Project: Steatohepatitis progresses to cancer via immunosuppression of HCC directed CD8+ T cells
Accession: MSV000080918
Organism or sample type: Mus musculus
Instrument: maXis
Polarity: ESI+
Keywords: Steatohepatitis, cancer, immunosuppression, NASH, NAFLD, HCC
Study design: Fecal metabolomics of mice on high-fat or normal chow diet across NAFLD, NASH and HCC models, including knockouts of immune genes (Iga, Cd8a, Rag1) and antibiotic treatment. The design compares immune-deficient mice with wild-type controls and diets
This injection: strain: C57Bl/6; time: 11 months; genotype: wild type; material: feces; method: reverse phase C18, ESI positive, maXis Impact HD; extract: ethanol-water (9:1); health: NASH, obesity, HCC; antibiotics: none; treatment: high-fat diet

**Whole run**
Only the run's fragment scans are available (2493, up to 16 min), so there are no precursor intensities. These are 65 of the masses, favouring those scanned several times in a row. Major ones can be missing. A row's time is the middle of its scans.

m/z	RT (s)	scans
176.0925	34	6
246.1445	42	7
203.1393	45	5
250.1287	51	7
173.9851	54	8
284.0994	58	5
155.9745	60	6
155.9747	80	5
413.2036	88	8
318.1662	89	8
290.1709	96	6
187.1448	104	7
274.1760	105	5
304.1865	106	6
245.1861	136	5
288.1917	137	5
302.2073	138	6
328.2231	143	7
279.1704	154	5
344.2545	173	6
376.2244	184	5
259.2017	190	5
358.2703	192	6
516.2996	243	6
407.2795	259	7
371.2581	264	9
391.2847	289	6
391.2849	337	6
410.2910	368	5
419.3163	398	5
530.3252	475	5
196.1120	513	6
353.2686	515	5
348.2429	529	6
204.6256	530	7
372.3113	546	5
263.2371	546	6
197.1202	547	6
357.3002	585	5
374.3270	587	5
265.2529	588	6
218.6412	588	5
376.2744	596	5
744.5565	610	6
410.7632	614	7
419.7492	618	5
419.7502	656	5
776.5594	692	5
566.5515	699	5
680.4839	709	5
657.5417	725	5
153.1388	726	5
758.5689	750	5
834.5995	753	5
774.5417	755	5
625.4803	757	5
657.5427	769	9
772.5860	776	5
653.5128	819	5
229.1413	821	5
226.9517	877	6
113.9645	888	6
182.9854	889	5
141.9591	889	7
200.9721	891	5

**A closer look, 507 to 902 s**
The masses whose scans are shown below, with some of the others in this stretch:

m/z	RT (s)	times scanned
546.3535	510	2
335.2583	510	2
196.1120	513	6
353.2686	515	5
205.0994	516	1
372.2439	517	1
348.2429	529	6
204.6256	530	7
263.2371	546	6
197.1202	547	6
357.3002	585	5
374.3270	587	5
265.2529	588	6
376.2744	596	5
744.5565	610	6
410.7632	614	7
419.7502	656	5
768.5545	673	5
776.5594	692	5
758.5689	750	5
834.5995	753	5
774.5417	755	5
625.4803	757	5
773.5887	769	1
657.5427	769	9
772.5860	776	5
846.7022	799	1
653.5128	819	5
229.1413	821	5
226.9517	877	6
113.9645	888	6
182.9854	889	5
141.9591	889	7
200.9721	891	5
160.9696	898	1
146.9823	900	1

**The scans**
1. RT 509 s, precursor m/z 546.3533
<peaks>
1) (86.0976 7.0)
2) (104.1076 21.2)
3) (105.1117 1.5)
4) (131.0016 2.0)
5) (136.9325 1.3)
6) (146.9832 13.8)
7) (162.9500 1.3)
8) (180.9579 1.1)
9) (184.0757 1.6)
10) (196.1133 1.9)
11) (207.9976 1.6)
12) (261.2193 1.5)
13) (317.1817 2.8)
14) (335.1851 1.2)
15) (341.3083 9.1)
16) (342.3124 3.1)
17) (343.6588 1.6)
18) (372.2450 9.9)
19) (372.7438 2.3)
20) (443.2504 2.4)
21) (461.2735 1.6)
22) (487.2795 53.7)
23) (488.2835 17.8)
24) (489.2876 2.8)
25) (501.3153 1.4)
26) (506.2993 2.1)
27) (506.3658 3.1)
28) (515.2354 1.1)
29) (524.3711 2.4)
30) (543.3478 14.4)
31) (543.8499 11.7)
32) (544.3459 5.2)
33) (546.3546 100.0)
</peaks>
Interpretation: A weak lead: LPC 18:0, C26H54NO7P, [M+Na]+. (p = 0.52).
Peak formulas, by exact mass:
546.3546 = C26H54NNaO7P+ precursor
487.2795 = C23H45NaO7P+ loss of C3H9N
341.3083 = C24H39N+•
146.9832 = C2H5NaO4P+
104.1076 = C5H14NO+
86.0976 = C5H12N+

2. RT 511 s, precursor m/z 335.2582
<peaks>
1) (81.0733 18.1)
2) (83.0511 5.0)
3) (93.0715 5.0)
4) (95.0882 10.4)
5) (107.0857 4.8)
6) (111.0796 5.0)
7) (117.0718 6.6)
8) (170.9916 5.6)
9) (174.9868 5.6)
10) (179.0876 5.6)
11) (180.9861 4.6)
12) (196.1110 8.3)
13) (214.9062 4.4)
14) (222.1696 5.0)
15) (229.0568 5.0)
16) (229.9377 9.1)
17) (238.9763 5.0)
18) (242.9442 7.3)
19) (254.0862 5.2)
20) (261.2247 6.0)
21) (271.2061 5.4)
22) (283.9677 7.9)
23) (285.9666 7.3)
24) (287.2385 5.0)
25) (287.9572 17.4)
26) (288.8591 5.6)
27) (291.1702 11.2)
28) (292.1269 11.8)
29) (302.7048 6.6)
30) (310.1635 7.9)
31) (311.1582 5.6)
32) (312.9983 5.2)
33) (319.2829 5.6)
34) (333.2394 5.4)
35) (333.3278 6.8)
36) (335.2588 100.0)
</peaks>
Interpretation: Ion formula probably C21H35O3+. This scan alone may not settle the call.

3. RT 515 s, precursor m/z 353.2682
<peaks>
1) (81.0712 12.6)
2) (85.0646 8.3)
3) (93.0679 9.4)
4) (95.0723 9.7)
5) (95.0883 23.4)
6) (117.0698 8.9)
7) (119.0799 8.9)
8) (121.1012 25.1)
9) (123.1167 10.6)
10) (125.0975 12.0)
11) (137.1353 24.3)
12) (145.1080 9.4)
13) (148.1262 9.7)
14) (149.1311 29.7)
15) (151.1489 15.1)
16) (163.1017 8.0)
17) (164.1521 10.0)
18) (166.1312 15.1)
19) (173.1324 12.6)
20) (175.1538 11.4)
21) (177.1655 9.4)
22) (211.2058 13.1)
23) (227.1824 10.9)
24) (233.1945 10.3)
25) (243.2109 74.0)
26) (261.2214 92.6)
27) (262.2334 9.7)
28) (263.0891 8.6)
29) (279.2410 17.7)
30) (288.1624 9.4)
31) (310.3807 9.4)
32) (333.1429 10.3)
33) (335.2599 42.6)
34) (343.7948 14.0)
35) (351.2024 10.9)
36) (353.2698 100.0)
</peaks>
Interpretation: A weak lead: MG 18:3, C21H36O4, [M+H]+. (p = 0.69).
Peak formulas, by exact mass:
353.2698 = C21H37O4+ precursor
335.2599 = C21H35O3+ loss of H2O
261.2214 = C18H29O+ loss of C3H8O3
243.2109 = C18H27+
211.2058 = C14H27O+ loss of C7H10O3
173.1324 = C13H17+
151.1489 = C11H19+
125.0975 = C8H13O+
123.1167 = C9H15+
121.1012 = C9H13+
117.0698 = C9H9+
85.0646 = C5H9O+
81.0712 = C6H9+

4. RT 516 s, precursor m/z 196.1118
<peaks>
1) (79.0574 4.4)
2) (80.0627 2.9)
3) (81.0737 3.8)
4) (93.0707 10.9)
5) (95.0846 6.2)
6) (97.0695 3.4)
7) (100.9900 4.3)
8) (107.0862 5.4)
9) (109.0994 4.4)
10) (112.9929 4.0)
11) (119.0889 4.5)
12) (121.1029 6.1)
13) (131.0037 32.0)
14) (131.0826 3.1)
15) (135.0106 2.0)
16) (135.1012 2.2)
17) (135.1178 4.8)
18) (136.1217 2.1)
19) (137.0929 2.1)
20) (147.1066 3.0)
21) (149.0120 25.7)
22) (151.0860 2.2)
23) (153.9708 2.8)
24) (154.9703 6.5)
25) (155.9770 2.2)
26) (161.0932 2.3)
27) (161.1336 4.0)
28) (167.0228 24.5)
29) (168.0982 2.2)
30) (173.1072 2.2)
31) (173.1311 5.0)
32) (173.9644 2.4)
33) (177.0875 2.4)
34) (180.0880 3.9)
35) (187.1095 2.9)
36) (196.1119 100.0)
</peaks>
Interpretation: Small ions: 135.1178 C10H15+, 107.0862 C8H11+, 93.0707 C7H9+. No confident formula. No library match.

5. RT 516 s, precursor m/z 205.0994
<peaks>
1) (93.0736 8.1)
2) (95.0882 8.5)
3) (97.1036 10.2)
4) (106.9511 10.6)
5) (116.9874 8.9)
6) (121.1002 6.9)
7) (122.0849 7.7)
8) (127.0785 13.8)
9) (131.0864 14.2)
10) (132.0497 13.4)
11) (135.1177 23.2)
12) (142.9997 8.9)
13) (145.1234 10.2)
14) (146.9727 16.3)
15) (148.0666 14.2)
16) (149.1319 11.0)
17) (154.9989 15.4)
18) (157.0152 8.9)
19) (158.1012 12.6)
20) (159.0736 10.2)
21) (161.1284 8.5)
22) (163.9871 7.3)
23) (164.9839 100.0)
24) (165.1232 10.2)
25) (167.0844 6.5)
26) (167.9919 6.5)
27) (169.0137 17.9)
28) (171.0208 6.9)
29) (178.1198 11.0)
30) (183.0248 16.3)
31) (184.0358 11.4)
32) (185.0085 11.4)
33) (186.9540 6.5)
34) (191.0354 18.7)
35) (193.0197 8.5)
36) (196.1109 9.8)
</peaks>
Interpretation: Ion formula probably C9H18O3P+. May be an in-source fragment. Some main peaks are unassigned, so the spectrum may be mixed.

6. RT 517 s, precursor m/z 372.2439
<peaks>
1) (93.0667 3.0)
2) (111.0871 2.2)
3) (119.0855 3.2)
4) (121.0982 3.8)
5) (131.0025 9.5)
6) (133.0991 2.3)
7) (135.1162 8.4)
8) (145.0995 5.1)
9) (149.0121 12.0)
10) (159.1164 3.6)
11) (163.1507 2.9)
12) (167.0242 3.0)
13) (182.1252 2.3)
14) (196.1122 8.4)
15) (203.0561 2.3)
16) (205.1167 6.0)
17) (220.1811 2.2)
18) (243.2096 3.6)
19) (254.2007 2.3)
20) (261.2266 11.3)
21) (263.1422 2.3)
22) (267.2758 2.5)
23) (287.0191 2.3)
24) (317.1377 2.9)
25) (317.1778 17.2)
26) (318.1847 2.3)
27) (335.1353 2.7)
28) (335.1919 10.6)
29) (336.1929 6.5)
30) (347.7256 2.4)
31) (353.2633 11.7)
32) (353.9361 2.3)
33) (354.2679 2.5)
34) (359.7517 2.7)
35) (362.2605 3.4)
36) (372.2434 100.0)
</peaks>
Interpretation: Small ions: 121.0982 C4H13N2O2+, 119.0855 C9H11+. No confident formula. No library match.

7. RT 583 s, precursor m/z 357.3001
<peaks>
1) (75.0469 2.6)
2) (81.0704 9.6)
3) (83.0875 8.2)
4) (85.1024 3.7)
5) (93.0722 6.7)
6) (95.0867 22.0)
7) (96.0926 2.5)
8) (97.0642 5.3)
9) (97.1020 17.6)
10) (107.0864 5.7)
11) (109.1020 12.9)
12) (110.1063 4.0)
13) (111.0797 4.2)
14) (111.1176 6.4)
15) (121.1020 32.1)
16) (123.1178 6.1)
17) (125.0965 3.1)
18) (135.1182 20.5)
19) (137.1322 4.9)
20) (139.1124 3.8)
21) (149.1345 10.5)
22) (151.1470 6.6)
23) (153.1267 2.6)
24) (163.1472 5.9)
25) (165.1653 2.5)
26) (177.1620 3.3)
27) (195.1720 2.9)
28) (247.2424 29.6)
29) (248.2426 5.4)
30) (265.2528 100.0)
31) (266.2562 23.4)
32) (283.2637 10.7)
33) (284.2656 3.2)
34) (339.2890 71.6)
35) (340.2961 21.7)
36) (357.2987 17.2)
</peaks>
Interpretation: MG 18:1, C21H40O4, [M+H]+ (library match). Double-bond position and branching are not determined.
Peak formulas, by exact mass:
357.2987 = C21H41O4+ precursor
283.2637 = C18H35O2+ loss of C3H6O2
265.2528 = C18H33O+ loss of C3H8O3
247.2424 = C18H31+
165.1653 = C12H21+ loss of C9H20O4
139.1124 = C9H15O+
137.1322 = C10H17+
135.1182 = C10H15+
125.0965 = C8H13O+
123.1178 = C9H15+
121.1020 = C9H13+
111.1176 = C8H15+
109.1020 = C8H13+
107.0864 = C8H11+
97.1020 = C7H13+
97.0642 = C6H9O+
95.0867 = C7H11+
85.1024 = C6H13+
81.0704 = C6H9+

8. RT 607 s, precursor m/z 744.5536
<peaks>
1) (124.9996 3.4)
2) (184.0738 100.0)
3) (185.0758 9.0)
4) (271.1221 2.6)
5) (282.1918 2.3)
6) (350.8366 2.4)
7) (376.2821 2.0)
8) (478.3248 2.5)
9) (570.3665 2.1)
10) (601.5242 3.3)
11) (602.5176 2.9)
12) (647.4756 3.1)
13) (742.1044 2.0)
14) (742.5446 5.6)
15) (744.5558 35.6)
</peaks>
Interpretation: Ion formula C41H79NO8P+; adduct and structure open. (p = 0.99).
Peak formulas, by exact mass:
744.5558 = C41H79NO8P+ precursor
184.0738 = C5H15NO4P+

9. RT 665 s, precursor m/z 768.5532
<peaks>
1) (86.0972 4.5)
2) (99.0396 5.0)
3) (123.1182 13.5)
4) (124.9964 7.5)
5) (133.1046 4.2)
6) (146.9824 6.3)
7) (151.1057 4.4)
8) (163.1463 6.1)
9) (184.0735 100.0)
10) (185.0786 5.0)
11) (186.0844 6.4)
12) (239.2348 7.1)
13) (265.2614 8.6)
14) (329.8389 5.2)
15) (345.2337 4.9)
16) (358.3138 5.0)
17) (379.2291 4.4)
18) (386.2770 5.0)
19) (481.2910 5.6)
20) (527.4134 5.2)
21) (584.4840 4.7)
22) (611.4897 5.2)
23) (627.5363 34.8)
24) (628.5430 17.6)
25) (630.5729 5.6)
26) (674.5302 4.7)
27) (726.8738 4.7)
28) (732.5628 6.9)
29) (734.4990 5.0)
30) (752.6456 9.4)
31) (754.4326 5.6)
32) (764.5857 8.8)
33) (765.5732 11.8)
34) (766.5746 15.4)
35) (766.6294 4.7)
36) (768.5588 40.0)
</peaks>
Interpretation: Ion formula C43H79NO8P+; adduct and structure open. (p = 0.91).
Peak formulas, by exact mass:
768.5588 = C43H79NO8P+ precursor
674.5302 = C41H73NO4P+ loss of C2H6O4
628.5430 = C37H75NO4P+ loss of C6H4O4
627.5363 = C41H71O4+ loss of C2H8NO4P
527.4134 = C34H55O4+
379.2291 = C25H31O3+
184.0735 = C5H15NO4P+
123.1182 = C9H15+
86.0972 = C5H12N+

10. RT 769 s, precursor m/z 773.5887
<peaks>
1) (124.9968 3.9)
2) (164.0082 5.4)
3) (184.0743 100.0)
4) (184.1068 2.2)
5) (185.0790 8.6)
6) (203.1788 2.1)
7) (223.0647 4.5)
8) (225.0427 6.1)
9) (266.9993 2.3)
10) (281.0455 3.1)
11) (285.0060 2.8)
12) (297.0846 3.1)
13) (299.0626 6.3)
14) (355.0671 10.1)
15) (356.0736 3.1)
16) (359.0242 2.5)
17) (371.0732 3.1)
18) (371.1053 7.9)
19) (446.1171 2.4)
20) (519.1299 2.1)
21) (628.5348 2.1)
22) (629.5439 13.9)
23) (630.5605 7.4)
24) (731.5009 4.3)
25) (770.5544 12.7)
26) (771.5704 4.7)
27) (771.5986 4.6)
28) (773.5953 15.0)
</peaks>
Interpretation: Ion formula probably C43H83NO8P+.

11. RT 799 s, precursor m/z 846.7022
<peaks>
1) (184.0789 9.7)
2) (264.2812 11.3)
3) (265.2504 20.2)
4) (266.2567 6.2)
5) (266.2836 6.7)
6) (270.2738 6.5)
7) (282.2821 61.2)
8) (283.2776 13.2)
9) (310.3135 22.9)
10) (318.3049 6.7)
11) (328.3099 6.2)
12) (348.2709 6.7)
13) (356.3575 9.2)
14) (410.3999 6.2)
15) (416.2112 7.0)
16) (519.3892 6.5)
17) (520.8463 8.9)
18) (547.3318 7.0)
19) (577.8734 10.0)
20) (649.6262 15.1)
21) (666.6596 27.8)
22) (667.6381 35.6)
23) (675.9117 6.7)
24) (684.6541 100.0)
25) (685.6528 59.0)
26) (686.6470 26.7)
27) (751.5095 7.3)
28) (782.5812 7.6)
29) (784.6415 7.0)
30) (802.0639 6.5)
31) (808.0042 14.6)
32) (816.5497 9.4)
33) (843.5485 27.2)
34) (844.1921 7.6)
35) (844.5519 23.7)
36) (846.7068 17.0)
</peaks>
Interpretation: Probably HexCer 42:0;O4, C48H95NO10, as [M+H]+.

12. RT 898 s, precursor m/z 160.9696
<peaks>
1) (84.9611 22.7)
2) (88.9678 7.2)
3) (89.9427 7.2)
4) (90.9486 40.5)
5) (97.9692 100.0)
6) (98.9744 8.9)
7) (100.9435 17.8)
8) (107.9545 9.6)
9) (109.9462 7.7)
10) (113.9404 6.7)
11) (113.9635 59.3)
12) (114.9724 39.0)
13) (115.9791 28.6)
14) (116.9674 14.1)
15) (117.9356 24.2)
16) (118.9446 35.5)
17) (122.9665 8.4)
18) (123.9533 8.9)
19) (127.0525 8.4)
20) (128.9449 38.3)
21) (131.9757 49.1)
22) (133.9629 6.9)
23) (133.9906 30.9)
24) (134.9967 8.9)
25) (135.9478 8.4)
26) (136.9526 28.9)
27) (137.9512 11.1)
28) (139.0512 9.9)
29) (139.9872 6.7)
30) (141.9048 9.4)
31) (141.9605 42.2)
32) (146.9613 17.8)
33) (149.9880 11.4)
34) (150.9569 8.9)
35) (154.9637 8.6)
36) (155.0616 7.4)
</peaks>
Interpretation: Reads as inorganic or metal-containing ion. (p = 0.65)

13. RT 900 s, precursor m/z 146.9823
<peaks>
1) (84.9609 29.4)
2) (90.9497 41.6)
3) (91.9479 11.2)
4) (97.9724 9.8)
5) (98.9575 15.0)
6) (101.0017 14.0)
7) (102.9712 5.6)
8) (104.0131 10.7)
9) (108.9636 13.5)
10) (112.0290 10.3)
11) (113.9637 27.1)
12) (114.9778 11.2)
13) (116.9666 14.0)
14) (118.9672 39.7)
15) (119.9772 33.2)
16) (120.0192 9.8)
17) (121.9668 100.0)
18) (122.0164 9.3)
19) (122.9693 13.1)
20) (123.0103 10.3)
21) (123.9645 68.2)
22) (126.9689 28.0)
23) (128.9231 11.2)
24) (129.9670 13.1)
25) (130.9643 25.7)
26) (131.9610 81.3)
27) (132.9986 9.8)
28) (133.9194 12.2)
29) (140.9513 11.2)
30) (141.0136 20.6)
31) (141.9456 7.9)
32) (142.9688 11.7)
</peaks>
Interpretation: Reads as inorganic or metal-containing ion. (p = 0.65)

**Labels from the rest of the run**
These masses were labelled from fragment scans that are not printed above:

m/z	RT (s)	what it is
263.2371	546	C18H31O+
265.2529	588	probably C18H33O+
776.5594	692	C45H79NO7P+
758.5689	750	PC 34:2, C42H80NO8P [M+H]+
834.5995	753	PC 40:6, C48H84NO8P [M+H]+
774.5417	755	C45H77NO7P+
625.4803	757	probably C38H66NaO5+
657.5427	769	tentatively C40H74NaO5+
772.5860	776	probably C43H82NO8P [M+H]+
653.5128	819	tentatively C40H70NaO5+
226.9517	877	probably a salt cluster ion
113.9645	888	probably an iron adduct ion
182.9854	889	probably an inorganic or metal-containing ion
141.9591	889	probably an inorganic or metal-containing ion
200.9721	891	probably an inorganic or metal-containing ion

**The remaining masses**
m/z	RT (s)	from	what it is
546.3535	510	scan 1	tentatively LPC 18:0, C26H54NO7P [M+Na]+
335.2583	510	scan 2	tentatively C21H35O3+
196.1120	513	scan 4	unknown
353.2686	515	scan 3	tentatively MG 18:3, C21H36O4 [M+H]+
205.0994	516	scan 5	tentatively C9H18O3P+ (the spectrum may be mixed)
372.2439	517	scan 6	unknown
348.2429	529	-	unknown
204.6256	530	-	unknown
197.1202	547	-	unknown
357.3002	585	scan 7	putatively MG 18:1, C21H40O4 [M+H]+
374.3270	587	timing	probably [M+NH4]+ of the molecule that gives 357.3002 (putatively MG 18:1)
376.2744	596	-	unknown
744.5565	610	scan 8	C41H79NO8P+
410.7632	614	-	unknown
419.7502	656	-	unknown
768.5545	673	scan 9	C43H79NO8P+
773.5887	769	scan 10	perhaps an isotope peak of C43H83NO8P+
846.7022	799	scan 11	likely HexCer 42:0;O4, C48H95NO10 [M+H]+
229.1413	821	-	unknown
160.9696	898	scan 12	probably an inorganic or metal-containing ion
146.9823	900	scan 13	probably an inorganic or metal-containing ion

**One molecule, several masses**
- At 585 s, 2 masses probably come from one molecule, putatively MG 18:1 (C21H40O4): 357.3002 [M+H]+ and 374.3270 [M+NH4]+.